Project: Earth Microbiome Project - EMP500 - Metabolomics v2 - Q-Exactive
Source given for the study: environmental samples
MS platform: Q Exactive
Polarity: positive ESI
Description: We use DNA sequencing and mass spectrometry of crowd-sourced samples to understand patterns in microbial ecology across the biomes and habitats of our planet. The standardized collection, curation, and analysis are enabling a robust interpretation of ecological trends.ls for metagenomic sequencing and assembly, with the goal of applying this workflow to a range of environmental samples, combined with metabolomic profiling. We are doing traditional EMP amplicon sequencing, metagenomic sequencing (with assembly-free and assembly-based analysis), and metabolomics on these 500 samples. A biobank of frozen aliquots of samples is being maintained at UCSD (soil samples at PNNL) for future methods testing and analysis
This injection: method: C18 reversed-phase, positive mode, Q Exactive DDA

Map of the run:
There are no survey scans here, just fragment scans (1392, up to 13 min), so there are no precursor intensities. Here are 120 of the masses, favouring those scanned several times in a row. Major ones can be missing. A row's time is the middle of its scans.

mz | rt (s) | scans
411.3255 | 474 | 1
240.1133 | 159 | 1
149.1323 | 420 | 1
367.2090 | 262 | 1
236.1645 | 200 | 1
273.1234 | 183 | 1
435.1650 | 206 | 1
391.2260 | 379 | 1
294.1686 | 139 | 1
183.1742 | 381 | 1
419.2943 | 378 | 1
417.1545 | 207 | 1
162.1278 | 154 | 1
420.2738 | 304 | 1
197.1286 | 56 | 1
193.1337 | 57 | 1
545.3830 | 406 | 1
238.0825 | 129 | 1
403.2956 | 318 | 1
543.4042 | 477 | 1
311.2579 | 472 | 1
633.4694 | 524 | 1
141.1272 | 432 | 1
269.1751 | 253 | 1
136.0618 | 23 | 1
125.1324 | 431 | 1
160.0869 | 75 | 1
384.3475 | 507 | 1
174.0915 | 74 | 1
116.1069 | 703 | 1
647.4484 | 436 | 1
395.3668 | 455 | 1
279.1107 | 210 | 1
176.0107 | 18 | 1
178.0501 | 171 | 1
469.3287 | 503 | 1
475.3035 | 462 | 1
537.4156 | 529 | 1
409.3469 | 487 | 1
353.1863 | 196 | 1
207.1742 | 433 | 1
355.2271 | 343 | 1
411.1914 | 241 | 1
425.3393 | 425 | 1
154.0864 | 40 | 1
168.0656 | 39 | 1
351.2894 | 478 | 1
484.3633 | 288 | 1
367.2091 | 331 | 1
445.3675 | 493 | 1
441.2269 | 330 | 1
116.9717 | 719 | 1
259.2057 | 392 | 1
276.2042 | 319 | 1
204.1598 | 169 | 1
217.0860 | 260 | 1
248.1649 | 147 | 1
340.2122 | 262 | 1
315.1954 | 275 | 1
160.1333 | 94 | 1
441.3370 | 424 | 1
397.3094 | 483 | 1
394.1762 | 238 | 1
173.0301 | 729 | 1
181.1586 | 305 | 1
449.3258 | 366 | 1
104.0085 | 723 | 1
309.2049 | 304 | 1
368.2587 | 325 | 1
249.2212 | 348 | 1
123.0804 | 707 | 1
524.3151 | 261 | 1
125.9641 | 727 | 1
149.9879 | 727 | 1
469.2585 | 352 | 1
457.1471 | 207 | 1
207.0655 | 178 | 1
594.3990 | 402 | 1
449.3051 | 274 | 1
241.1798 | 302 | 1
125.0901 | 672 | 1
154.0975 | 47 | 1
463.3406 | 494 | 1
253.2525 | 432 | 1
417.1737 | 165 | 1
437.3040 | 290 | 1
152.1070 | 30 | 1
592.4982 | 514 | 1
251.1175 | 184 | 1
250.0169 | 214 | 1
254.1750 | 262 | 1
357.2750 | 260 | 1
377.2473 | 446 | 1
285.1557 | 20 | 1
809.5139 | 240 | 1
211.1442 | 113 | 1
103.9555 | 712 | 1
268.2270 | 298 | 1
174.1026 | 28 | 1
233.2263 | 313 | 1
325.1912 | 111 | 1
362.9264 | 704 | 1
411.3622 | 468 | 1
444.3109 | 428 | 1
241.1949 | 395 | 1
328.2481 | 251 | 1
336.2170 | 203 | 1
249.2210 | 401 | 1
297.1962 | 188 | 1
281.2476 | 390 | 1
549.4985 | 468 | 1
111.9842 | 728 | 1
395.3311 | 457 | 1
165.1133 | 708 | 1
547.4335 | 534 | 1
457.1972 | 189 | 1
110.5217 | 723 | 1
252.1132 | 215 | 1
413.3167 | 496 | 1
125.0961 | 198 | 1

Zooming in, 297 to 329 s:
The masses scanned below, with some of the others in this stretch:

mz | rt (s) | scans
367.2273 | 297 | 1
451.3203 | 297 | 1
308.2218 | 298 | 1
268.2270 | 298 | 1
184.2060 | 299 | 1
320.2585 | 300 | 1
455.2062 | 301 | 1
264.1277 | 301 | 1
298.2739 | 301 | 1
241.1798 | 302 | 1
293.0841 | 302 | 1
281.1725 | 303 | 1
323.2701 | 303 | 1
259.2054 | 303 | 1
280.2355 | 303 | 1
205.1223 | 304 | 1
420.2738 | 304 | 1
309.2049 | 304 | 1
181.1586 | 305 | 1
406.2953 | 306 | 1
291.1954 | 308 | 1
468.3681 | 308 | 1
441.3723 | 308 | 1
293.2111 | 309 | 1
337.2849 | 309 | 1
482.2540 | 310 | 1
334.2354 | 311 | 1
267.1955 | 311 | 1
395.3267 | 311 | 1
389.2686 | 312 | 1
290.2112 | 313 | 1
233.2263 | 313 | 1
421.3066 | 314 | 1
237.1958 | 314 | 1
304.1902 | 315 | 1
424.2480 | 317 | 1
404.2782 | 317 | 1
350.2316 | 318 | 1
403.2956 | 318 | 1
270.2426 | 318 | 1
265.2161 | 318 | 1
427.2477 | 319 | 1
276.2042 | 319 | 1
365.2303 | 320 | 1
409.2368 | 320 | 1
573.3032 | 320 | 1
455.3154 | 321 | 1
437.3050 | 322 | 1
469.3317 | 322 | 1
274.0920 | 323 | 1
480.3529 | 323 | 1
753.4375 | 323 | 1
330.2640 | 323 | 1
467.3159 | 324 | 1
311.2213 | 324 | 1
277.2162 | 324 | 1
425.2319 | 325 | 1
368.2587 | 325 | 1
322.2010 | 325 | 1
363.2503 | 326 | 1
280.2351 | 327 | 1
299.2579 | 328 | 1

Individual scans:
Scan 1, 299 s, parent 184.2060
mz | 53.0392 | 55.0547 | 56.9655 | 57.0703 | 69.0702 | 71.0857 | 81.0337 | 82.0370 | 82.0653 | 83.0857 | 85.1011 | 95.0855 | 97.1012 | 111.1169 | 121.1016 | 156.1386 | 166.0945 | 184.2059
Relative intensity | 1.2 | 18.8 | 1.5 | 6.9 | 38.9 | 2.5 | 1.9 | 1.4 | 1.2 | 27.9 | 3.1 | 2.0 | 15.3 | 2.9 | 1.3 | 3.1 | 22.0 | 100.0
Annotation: Ion formula C12H26N+; adduct and structure open. Estimated probability 1.00.
Peak formulas, by exact mass:
- 55.0547: C4H7+
- 57.0703: C4H9+
- 69.0702: C5H9+
- 71.0857: C5H11+
- 83.0857: C6H11+
- 85.1011: C6H13+
- 95.0855: C7H11+
- 97.1012: C7H13+
- 111.1169: C8H15+
- 184.2059: C12H26N+ (precursor)

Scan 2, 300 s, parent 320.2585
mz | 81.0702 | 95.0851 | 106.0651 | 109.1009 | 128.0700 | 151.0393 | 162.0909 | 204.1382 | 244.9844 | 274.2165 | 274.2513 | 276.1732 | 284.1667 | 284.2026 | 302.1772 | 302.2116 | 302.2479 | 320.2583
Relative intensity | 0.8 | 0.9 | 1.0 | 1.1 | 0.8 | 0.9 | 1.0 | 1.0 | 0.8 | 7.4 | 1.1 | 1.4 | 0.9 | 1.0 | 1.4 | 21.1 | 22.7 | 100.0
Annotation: Ion formula C20H34NO2+; adduct and structure open. Estimated probability 1.00.
Peak formulas, by exact mass:
- 95.0851: C7H11+
- 106.0651: C7H8N+
- 109.1009: C8H13+
- 162.0909: C10H12NO+
- 204.1382: C13H18NO+
- 274.2165: C18H28NO+
- 302.2479: C20H32NO+
- 320.2583: C20H34NO2+ (precursor)

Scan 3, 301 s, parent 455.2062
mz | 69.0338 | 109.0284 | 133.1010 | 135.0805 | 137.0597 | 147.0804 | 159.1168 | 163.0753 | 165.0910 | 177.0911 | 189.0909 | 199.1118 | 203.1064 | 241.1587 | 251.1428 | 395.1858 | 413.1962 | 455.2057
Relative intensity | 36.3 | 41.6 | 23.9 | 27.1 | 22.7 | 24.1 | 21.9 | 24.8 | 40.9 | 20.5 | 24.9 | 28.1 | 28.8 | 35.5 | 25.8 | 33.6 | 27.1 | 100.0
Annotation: Tentative composition C26H31O7+. Estimated probability 0.80.
Peak formulas, by exact mass:
- 69.0338: C4H5O+
- 109.0284: C6H5O2+
- 133.1010: C10H13+
- 135.0805: C9H11O+
- 137.0597: C8H9O2+
- 147.0804: C10H11O+
- 159.1168: C12H15+
- 163.0753: C10H11O2+
- 165.0910: C10H13O2+
- 177.0911: C11H13O2+
- 189.0909: C12H13O2+
- 199.1118: C14H15O+
- 203.1064: C13H15O2+
- 241.1587: C17H21O+
- 251.1428: C18H19O+
- 395.1858: C24H27O5+
- 413.1962: C24H29O6+
- 455.2057: C26H31O7+ (precursor)

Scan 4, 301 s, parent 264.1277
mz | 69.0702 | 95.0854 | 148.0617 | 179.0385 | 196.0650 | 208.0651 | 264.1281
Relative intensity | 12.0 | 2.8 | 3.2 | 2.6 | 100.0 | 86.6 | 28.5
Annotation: [M+H]+ of C12H17N5S; a weak lead is CSc1nc(NCC=C(C)C)c2ncn(C)c2n1 or something close to it. Estimated probability 0.51. Class: Imidazopyrimidines.
Peak formulas, by exact mass:
- 69.0702: C5H9+
- 196.0650: C7H10N5S+
- 208.0651: C8H10N5S+
- 264.1281: C12H18N5S+ (precursor)
Possible structures for C12H17N5S [M+H]+ (probability):
- CSc1nc(NCC=C(C)C)c2ncn(C)c2n1, p=0.31
- CSc1nc(NCC=C(C)C)c2c(ncn2C)n1, p=0.09
- CSc1nc(NCC=C(C)C)c2n[nH]c(C)c2n1, p=0.03
- something else, p=0.57

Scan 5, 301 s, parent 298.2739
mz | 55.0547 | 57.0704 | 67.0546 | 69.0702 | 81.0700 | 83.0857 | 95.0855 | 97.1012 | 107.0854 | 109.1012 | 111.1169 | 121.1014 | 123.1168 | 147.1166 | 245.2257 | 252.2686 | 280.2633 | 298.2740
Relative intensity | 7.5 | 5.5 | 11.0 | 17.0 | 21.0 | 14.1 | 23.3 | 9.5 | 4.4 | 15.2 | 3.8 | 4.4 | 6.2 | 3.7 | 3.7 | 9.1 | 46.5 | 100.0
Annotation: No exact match. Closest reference: FA 18:2 ([M+H]+ 281.2475), shifted by +17.0265 (+H3N). Ion formula C18H36NO2+. Most simply ammonia added, most simply the ammonium adduct of the same compound, position undetermined. Treat the relationship as a lead only.
Peak formulas, by exact mass:
- 57.0704: C4H9+
- 67.0546: C5H7+
- 69.0702: C5H9+
- 81.0700: C6H9+
- 83.0857: C6H11+
- 95.0855: C7H11+
- 97.1012: C7H13+
- 107.0854: C8H11+
- 109.1012: C8H13+
- 111.1169: C8H15+
- 123.1168: C9H15+
- 147.1166: C11H15+
- 245.2257: C18H29+
- 280.2633: C18H34NO+
- 298.2740: C18H36NO2+ (precursor)

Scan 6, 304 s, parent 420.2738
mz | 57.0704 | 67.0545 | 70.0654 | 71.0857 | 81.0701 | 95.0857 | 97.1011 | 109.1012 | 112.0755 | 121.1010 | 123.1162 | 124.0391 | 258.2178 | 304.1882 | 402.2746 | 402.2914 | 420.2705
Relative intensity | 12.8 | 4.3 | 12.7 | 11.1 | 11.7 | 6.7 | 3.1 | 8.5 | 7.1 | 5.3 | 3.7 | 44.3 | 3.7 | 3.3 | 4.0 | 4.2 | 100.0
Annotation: Ranked ion formulas (unconfirmed): C24H38NO5+, score 0.81. Assuming C24H38NO5+: peaks explained: 124.0391 C6H6NO2+, 123.1162 C9H15+, 112.0755 C6H10NO+, 109.1012 C8H13+, 97.1011 C7H13+, 95.0857 C7H11+, 81.0701 C6H9+, 71.0857 C5H11+, 70.0654 C4H8N+, 67.0545 C5H7+, 57.0704 C4H9+.

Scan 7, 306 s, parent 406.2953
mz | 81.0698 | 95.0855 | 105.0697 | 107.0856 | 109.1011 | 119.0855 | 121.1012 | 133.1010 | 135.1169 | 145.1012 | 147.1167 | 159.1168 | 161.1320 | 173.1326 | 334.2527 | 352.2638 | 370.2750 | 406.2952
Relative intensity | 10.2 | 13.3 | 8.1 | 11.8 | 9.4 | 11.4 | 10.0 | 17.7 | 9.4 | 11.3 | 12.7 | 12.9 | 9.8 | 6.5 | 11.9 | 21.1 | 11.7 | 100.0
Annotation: [M+H]+ of C24H39NO4; a weak lead is CC(CCC(=O)O)C1CCC2C3C(=NO)CC4CC(O)CCC4(C)C3CCC12C or something close to it. Estimated probability 0.50. Class: Steroids and steroid derivatives.
Peak formulas, by exact mass:
- 81.0698: C6H9+
- 95.0855: C7H11+
- 105.0697: C8H9+
- 107.0856: C8H11+
- 109.1011: C8H13+
- 119.0855: C9H11+
- 133.1010: C10H13+
- 135.1169: C10H15+
- 145.1012: C11H13+
- 147.1167: C11H15+
- 159.1168: C12H15+
- 161.1320: C12H17+
- 173.1326: C13H17+
- 334.2527: C24H32N+
- 352.2638: C24H34NO+
- 370.2750: C24H36NO2+
- 406.2952: C24H40NO4+ (precursor)
Possible structures for C24H39NO4 [M+H]+ (probability):
- CC(CCC(=O)O)C1CCC2C3C(=NO)CC4CC(O)CCC4(C)C3CCC12C, p=0.28
- CC(CCC(=O)O)C1CCC2C3C(O)CC4CC(=NO)CCC4(C)C3CCC12C (in silico), p=0.04
- something else, p=0.68

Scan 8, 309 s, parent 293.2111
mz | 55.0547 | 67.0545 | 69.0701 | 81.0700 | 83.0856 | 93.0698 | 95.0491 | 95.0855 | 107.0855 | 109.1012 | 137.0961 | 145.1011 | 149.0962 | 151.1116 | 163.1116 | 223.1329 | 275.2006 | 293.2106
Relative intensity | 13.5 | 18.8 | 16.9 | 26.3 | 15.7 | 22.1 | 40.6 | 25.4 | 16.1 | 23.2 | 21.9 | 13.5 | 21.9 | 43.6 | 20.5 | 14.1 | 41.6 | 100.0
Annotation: Ion formula C18H29O3+; adduct and structure open. Estimated probability 1.00.
Peak formulas, by exact mass:
- 55.0547: C4H7+
- 67.0545: C5H7+
- 69.0701: C5H9+
- 81.0700: C6H9+
- 83.0856: C6H11+
- 93.0698: C7H9+
- 95.0491: C6H7O+
- 95.0855: C7H11+
- 107.0855: C8H11+
- 109.1012: C8H13+
- 137.0961: C9H13O+
- 145.1011: C11H13+
- 149.0962: C10H13O+
- 151.1116: C10H15O+
- 163.1116: C11H15O+
- 223.1329: C13H19O3+
- 275.2006: C18H27O2+
- 293.2106: C18H29O3+ (precursor)

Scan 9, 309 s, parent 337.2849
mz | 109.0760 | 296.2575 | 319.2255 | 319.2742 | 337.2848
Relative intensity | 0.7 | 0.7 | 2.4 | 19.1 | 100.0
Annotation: Ion formula C20H37N2O2+; adduct and structure open. Estimated probability 0.99.
Peak formulas, by exact mass:
- 319.2742: C20H35N2O+
- 337.2848: C20H37N2O2+ (precursor)

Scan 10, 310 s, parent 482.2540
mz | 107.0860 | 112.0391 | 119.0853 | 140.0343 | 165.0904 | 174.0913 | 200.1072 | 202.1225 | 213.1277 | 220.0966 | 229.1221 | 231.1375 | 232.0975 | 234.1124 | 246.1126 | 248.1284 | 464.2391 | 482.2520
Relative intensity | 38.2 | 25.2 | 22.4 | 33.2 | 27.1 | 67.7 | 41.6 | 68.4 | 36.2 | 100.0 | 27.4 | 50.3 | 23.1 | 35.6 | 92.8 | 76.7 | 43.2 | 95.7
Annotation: Tentative composition C23H41NNaO6S+. This ion alone may not settle the call. Estimated probability 0.61.
Peak formulas, by exact mass:
- 107.0860: C8H11+
- 112.0391: C5H6NO2+
- 119.0853: C9H11+
- 140.0343: C6H6NO3+
- 165.0904: C10H13O2+
- 174.0913: C11H12NO+
- 202.1225: C13H16NO+
- 220.0966: C12H14NO3+
- 229.1221: C15H17O2+
- 231.1375: C15H19O2+
- 234.1124: C13H16NO3+
- 248.1284: C14H18NO3+
- 482.2520: C23H41NNaO6S+ (precursor)

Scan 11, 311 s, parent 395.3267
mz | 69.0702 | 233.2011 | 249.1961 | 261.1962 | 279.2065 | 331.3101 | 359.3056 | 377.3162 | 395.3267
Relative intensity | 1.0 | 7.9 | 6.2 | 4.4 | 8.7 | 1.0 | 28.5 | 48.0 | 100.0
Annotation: Likely formula C23H42N2O3 ([M+H]+, ion C23H43N2O3+). Estimated probability 0.94.
Peak formulas, by exact mass:
- 233.2011: C15H25N2+
- 249.1961: C15H25N2O+
- 279.2065: C16H27N2O2+
- 359.3056: C23H39N2O+
- 377.3162: C23H41N2O2+
- 395.3267: C23H43N2O3+ (precursor)

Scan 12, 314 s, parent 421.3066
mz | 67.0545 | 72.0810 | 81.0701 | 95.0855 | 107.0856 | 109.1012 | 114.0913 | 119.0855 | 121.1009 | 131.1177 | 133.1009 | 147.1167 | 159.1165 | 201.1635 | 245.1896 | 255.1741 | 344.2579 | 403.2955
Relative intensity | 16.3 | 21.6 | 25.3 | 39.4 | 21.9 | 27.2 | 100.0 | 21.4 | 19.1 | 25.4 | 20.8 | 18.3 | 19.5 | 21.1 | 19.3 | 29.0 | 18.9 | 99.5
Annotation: Tentative composition C24H41N2O4+. Estimated probability 0.59.
Peak formulas, by exact mass:
- 67.0545: C5H7+
- 72.0810: C4H10N+
- 81.0701: C6H9+
- 95.0855: C7H11+
- 107.0856: C8H11+
- 109.1012: C8H13+
- 114.0913: C6H12NO+
- 119.0855: C9H11+
- 131.1177: C6H15N2O+
- 133.1009: C10H13+
- 147.1167: C11H15+
- 159.1165: C12H15+
- 201.1635: C15H21+
- 245.1896: C17H25O+
- 344.2579: C22H34NO2+
- 403.2955: C24H39N2O3+

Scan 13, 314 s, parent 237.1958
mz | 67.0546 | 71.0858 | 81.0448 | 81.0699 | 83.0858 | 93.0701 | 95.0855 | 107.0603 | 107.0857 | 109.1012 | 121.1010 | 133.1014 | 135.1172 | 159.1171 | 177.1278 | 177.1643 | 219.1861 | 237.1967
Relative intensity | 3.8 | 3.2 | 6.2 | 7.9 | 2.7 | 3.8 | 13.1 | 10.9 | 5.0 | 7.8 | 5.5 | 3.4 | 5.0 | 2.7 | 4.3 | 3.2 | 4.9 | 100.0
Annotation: Tentative composition C14H25N2O+. This spectrum alone may not be enough to confirm it. Estimated probability 0.63.
Peak formulas, by exact mass:
- 67.0546: C5H7+
- 71.0858: C5H11+
- 81.0448: C4H5N2+
- 81.0699: C6H9+
- 83.0858: C6H11+
- 93.0701: C7H9+
- 95.0855: C7H11+
- 107.0603: C6H7N2+
- 107.0857: C8H11+
- 109.1012: C8H13+
- 133.1014: C10H13+
- 135.1172: C10H15+
- 159.1171: C12H15+
- 177.1278: C12H17O+
- 177.1643: C13H21+
- 219.1861: C14H23N2+
- 237.1967: C14H25N2O+ (precursor)
Possible structures for C14H24N2O [M+H]+ (probability):
- CCCCCCCCC(=O)CCn1ccnc1 (in silico), p=0.10
- something else, p=0.90

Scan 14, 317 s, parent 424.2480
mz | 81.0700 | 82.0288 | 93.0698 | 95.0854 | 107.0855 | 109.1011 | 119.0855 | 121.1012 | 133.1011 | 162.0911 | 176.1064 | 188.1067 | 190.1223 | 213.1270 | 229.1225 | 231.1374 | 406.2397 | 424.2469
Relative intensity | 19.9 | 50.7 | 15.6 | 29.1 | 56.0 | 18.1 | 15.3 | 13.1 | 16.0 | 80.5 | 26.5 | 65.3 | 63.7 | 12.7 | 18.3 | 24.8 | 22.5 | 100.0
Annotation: Tentative composition C26H34NO4+. Estimated probability 0.80.
Peak formulas, by exact mass:
- 81.0700: C6H9+
- 82.0288: C4H4NO+
- 93.0698: C7H9+
- 95.0854: C7H11+
- 107.0855: C8H11+
- 109.1011: C8H13+
- 119.0855: C9H11+
- 133.1011: C10H13+
- 162.0911: C10H12NO+
- 176.1064: C11H14NO+
- 188.1067: C12H14NO+
- 190.1223: C12H16NO+
- 213.1270: C15H17O+
- 229.1225: C15H17O2+
- 231.1374: C15H19O2+
- 424.2469: C26H34NO4+ (precursor)

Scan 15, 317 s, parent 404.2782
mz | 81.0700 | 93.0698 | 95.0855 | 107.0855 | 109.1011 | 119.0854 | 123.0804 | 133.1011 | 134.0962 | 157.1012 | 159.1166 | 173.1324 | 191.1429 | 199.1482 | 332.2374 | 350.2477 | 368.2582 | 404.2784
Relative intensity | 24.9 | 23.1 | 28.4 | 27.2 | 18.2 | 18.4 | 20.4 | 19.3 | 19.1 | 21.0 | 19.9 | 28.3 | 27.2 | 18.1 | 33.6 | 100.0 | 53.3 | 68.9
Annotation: Likely formula C24H37NO4 ([M+H]+, ion C24H38NO4+). Estimated probability 0.72.
Peak formulas, by exact mass:
- 81.0700: C6H9+
- 93.0698: C7H9+
- 95.0855: C7H11+
- 107.0855: C8H11+
- 109.1011: C8H13+
- 119.0854: C9H11+
- 123.0804: C8H11O+
- 133.1011: C10H13+
- 134.0962: C9H12N+
- 157.1012: C12H13+
- 159.1166: C12H15+
- 173.1324: C13H17+
- 191.1429: C13H19O+
- 199.1482: C15H19+
- 332.2374: C24H30N+
- 350.2477: C24H32NO+
- 368.2582: C24H34NO2+
- 404.2784: C24H38NO4+ (precursor)

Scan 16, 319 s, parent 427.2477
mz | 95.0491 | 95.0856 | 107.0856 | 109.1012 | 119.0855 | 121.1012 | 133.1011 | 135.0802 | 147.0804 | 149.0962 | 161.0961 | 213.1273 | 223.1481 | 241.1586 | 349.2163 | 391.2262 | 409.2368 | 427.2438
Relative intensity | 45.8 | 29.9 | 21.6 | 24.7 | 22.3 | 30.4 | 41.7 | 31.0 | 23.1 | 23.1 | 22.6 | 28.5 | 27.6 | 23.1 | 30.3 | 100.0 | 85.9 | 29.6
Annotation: Ion formula C26H35O5+; adduct and structure open. Estimated probability 1.00.
Peak formulas, by exact mass:
- 95.0491: C6H7O+
- 95.0856: C7H11+
- 107.0856: C8H11+
- 109.1012: C8H13+
- 119.0855: C9H11+
- 133.1011: C10H13+
- 135.0802: C9H11O+
- 147.0804: C10H11O+
- 149.0962: C10H13O+
- 161.0961: C11H13O+
- 213.1273: C15H17O+
- 223.1481: C17H19+
- 241.1586: C17H21O+
- 349.2163: C24H29O2+
- 391.2262: C26H31O3+
- 409.2368: C26H33O4+
- 427.2438: C26H35O5+ (precursor)

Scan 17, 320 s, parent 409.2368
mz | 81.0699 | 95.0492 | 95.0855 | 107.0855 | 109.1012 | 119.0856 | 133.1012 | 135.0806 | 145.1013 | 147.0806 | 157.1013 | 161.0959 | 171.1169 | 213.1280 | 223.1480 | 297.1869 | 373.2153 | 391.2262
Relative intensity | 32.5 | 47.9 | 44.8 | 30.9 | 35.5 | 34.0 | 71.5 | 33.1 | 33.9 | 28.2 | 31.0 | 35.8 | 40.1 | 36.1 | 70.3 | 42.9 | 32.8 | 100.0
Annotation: Ion formula C26H33O4+; adduct and structure open. Estimated probability 0.99.
Peak formulas, by exact mass:
- 81.0699: C6H9+
- 95.0492: C6H7O+
- 95.0855: C7H11+
- 107.0855: C8H11+
- 109.1012: C8H13+
- 119.0856: C9H11+
- 133.1012: C10H13+
- 135.0806: C9H11O+
- 145.1013: C11H13+
- 147.0806: C10H11O+
- 157.1013: C12H13+
- 161.0959: C11H13O+
- 171.1169: C13H15+
- 213.1280: C15H17O+
- 223.1480: C17H19+
- 373.2153: C26H29O2+
- 391.2262: C26H31O3+

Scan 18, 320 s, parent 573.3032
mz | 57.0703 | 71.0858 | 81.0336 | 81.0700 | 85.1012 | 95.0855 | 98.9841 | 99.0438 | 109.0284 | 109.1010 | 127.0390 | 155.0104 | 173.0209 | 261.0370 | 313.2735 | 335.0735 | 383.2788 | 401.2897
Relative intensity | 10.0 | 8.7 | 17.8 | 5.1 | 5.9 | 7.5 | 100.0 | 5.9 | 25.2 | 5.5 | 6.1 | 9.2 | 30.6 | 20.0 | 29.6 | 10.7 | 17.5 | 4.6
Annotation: Tentatively the lipid LPI 16:0 (C25H49O12P, [M+H]+). Estimated probability 0.58.
Peak formulas, by exact mass:
- 57.0703: C4H9+
- 71.0858: C5H11+
- 81.0336: C5H5O+
- 81.0700: C6H9+
- 85.1012: C6H13+
- 95.0855: C7H11+
- 98.9841: H4O4P+
- 99.0438: C5H7O2+
- 109.0284: C6H5O2+
- 109.1010: C8H13+
- 127.0390: C6H7O3+
- 155.0104: C3H8O5P+
- 173.0209: C3H10O6P+
- 261.0370: C6H14O9P+
- 313.2735: C19H37O3+
- 335.0735: C9H20O11P+
- 383.2788: C22H39O5+
- 401.2897: C22H41O6+

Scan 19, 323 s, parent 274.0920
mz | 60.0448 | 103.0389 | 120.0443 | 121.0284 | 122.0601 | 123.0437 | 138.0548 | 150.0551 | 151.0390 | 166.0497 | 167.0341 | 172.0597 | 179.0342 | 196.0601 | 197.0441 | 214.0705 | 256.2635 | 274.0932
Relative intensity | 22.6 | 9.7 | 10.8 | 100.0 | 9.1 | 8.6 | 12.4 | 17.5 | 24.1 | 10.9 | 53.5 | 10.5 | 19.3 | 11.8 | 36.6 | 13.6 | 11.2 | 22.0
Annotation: Ion formula C11H16NO7+; adduct and structure open. Estimated probability 1.00. Class: Organooxygen compounds.
Peak formulas, by exact mass:
- 60.0448: C2H6NO+
- 103.0389: C4H7O3+
- 120.0443: C7H6NO+
- 121.0284: C7H5O2+
- 122.0601: C7H8NO+
- 123.0437: C7H7O2+
- 138.0548: C7H8NO2+
- 150.0551: C8H8NO2+
- 151.0390: C8H7O3+
- 166.0497: C8H8NO3+
- 167.0341: C8H7O4+
- 172.0597: C7H10NO4+
- 179.0342: C9H7O4+
- 196.0601: C9H10NO4+
- 197.0441: C9H9O5+
- 214.0705: C9H12NO5+
- 274.0932: C11H16NO7+ (precursor)

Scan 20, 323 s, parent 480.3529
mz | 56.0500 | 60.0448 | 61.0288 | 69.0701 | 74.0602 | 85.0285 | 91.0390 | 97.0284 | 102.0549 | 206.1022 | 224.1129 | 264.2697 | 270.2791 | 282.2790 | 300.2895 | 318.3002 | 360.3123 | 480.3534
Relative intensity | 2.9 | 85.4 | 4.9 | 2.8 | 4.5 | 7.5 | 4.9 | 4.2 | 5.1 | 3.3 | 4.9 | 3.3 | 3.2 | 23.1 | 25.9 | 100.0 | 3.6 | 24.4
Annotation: Ion formula C24H50NO8+; adduct and structure open. Estimated probability 1.00.
Peak formulas, by exact mass:
- 60.0448: C2H6NO+
- 61.0288: C2H5O2+
- 74.0602: C3H8NO+
- 85.0285: C4H5O2+
- 91.0390: C3H7O3+
- 97.0284: C5H5O2+
- 102.0549: C4H8NO2+
- 224.1129: C8H18NO6+
- 282.2790: C18H36NO+
- 300.2895: C18H38NO2+
- 318.3002: C18H40NO3+
- 480.3534: C24H50NO8+ (precursor)

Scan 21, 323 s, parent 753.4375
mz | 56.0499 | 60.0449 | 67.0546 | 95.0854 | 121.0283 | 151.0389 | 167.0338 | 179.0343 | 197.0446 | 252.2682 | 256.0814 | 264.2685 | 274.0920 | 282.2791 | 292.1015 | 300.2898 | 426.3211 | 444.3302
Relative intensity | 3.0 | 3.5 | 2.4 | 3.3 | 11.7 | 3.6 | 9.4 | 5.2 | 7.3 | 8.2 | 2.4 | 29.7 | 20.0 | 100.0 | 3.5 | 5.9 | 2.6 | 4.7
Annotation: [M+H]+ of C35H64N2O15; a weak lead is CCCCCCCCCCCCCC=CC(O)C(N)COC1OC(CO)C(O)C(OC2(C(=O)O)CC(O)C(NC(C)=O)C(C(O)C(O)CO)O2)C1O or something close to it. Estimated probability 0.50.
Peak formulas, by exact mass:
- 121.0283: C7H5O2+
- 167.0338: C8H7O4+
- 179.0343: C9H7O4+
- 197.0446: C9H9O5+
- 252.2682: C17H34N+
- 264.2685: C18H34N+
- 274.0920: C11H16NO7+
- 282.2791: C18H36NO+
- 300.2898: C18H38NO2+
Possible structures for C35H64N2O15 [M+H]+ (probability):
- CCCCCCCCCCCCCC=CC(O)C(N)COC1OC(CO)C(O)C(OC2(C(=O)O)CC(O)C(NC(C)=O)C(C(O)C(O)CO)O2)C1O, p=0.30
- CCCCCCCCCCCCCC=CC(O)C(N)COC1OC(COC2(C(=O)O)CC(O)C(NC(C)=O)C(C(O)C(O)CO)O2)C(O)C(O)C1O, p=0.24
- something else, p=0.46

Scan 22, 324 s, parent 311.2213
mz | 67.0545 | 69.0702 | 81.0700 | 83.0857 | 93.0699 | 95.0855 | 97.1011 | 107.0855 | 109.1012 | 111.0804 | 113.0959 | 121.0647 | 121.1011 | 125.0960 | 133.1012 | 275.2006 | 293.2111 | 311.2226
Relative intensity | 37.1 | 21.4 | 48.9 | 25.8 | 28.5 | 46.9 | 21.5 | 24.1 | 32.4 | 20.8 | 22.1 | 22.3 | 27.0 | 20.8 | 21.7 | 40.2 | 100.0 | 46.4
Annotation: Ion formula C18H31O4+; adduct and structure open. Estimated probability 1.00.
Peak formulas, by exact mass:
- 67.0545: C5H7+
- 69.0702: C5H9+
- 81.0700: C6H9+
- 83.0857: C6H11+
- 93.0699: C7H9+
- 95.0855: C7H11+
- 97.1011: C7H13+
- 107.0855: C8H11+
- 109.1012: C8H13+
- 111.0804: C7H11O+
- 113.0959: C7H13O+
- 121.0647: C8H9O+
- 125.0960: C8H13O+
- 133.1012: C10H13+
- 275.2006: C18H27O2+
- 293.2111: C18H29O3+
- 311.2226: C18H31O4+ (precursor)

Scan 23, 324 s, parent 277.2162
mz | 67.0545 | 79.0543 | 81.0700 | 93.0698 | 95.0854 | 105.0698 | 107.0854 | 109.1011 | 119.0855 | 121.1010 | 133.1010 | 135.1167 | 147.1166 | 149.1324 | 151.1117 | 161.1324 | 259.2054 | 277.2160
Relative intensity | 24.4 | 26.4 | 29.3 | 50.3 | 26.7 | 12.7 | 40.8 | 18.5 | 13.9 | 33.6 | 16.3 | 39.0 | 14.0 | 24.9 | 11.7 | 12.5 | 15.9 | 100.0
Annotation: Ion formula C18H29O2+; adduct and structure open. Estimated probability 1.00.
Peak formulas, by exact mass:
- 67.0545: C5H7+
- 79.0543: C6H7+
- 81.0700: C6H9+
- 93.0698: C7H9+
- 95.0854: C7H11+
- 105.0698: C8H9+
- 107.0854: C8H11+
- 109.1011: C8H13+
- 119.0855: C9H11+
- 133.1010: C10H13+
- 135.1167: C10H15+
- 147.1166: C11H15+
- 149.1324: C11H17+
- 151.1117: C10H15O+
- 161.1324: C12H17+
- 259.2054: C18H27O+
- 277.2160: C18H29O2+ (precursor)

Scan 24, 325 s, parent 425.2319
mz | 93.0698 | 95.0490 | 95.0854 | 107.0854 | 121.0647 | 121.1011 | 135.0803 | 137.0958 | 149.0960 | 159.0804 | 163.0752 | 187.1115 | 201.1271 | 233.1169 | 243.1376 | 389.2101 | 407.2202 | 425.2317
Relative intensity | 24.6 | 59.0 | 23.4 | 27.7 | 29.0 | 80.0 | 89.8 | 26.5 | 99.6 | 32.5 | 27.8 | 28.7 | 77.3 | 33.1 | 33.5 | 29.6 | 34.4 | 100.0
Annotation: Ion formula C26H33O5+; adduct and structure open. Estimated probability 0.99.
Peak formulas, by exact mass:
- 93.0698: C7H9+
- 95.0490: C6H7O+
- 95.0854: C7H11+
- 107.0854: C8H11+
- 121.0647: C8H9O+
- 135.0803: C9H11O+
- 137.0958: C9H13O+
- 149.0960: C10H13O+
- 159.0804: C11H11O+
- 163.0752: C10H11O2+
- 187.1115: C13H15O+
- 201.1271: C14H17O+
- 233.1169: C14H17O3+
- 243.1376: C16H19O2+
- 389.2101: C26H29O3+
- 407.2202: C26H31O4+
- 425.2317: C26H33O5+ (precursor)

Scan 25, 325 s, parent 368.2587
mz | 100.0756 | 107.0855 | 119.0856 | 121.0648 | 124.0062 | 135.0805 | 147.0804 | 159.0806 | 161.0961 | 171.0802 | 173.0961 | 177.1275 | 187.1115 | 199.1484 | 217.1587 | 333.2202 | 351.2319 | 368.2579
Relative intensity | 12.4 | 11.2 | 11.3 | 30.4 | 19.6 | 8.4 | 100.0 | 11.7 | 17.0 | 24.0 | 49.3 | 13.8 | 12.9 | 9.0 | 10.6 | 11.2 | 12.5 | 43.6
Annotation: Ion formula C24H34NO2+; adduct and structure open. Estimated probability 0.91. Class: Steroids and steroid derivatives.
Peak formulas, by exact mass:
- 100.0756: C5H10NO+
- 107.0855: C8H11+
- 119.0856: C9H11+
- 121.0648: C8H9O+
- 135.0805: C9H11O+
- 147.0804: C10H11O+
- 159.0806: C11H11O+
- 161.0961: C11H13O+
- 171.0802: C12H11O+
- 173.0961: C12H13O+
- 177.1275: C12H17O+
- 187.1115: C13H15O+
- 199.1484: C15H19+
- 217.1587: C15H21O+
- 333.2202: C24H29O+
- 351.2319: C24H31O2+
- 368.2579: C24H34NO2+ (precursor)

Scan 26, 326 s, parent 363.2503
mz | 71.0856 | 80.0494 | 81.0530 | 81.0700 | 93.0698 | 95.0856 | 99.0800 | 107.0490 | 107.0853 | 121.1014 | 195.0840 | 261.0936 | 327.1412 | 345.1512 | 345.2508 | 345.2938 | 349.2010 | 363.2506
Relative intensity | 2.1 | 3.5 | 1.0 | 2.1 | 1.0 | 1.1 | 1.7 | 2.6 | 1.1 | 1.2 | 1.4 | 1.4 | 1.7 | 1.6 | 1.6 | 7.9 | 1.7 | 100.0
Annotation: Ion formula C20H36NaO4+; adduct and structure open. This ion alone may not settle the call.

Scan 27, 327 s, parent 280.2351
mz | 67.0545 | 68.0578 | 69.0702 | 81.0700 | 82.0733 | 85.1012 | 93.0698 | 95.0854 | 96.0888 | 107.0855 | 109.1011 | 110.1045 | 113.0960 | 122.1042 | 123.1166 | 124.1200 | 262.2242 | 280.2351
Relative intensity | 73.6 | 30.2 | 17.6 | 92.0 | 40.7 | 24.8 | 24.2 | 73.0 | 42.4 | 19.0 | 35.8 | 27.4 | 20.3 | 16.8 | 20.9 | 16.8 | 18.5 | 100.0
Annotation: Ion formula C18H31O2+; adduct and structure open. Estimated probability 0.98. Class: Fatty Acyls. The selected precursor is its M+1 isotope peak.

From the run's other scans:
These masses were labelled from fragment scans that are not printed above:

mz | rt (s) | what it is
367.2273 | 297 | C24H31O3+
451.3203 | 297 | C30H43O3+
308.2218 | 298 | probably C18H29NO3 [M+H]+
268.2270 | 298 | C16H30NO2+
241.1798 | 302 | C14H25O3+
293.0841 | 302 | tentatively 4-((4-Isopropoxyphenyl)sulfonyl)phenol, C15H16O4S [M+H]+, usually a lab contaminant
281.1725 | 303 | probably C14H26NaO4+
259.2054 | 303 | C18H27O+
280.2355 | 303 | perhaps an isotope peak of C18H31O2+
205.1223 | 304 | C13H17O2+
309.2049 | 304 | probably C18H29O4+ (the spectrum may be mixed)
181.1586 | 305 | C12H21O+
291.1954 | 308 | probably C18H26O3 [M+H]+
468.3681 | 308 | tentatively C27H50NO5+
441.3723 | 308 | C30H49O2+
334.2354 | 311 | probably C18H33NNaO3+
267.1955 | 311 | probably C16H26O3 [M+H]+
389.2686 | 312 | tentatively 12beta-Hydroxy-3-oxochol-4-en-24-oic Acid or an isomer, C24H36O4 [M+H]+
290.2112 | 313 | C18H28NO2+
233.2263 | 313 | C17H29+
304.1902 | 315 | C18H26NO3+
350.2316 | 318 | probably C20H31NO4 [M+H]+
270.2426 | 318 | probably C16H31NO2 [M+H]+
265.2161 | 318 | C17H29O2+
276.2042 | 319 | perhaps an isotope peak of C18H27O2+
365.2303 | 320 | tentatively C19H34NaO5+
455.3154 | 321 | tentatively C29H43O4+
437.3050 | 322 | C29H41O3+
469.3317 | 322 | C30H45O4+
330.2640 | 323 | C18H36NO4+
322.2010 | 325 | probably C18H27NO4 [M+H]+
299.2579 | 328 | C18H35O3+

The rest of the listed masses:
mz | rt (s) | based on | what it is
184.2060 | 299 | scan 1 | C12H26N+
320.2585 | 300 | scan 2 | C20H34NO2+
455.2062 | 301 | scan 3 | tentatively C26H31O7+
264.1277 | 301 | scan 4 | tentatively CSc1nc(NCC=C(C)C)c2ncn(C)c2n1 or an isomer, C12H17N5S [M+H]+
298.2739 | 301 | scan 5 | C18H36NO2+
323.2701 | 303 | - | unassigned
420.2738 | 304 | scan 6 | unassigned
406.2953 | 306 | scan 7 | tentatively CC(CCC(=O)O)C1CCC2C3C(=NO)CC4CC(O)CCC4(C)C3CCC12C or an isomer, C24H39NO4 [M+H]+
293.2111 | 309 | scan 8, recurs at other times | C18H29O3+ (perhaps background, or a peak's tail)
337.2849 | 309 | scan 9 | C20H37N2O2+
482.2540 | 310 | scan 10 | tentatively C23H41NNaO6S+
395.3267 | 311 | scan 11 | probably C23H42N2O3 [M+H]+
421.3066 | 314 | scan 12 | tentatively C24H41N2O4+
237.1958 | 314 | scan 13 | tentatively C14H25N2O+
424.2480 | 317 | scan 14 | tentatively C26H34NO4+
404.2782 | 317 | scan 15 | probably C24H37NO4 [M+H]+
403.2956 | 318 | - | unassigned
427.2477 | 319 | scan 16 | C26H35O5+
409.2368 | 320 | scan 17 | C26H33O4+
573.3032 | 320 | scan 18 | tentatively LPI 16:0, C25H49O12P [M+H]+
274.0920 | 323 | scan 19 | C11H16NO7+
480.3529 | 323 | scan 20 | C24H50NO8+
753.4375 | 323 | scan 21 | tentatively CCCCCCCCCCCCCC=CC(O)C(N)COC1OC(CO)C(O)C(OC2(C(=O)O)CC(O)C(NC(C)=O)C(C(O)C(O)CO)O2)C1O or an isomer, C35H64N2O15 [M+H]+
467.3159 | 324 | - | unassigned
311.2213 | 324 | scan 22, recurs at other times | C18H31O4+ (perhaps background, or a peak's tail)
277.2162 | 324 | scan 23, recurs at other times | C18H29O2+ (perhaps background, or a peak's tail)
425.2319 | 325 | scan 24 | C26H33O5+
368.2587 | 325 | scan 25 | C24H34NO2+
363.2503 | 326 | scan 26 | probably C20H36NaO4+
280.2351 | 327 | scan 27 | perhaps an isotope peak of C18H31O2+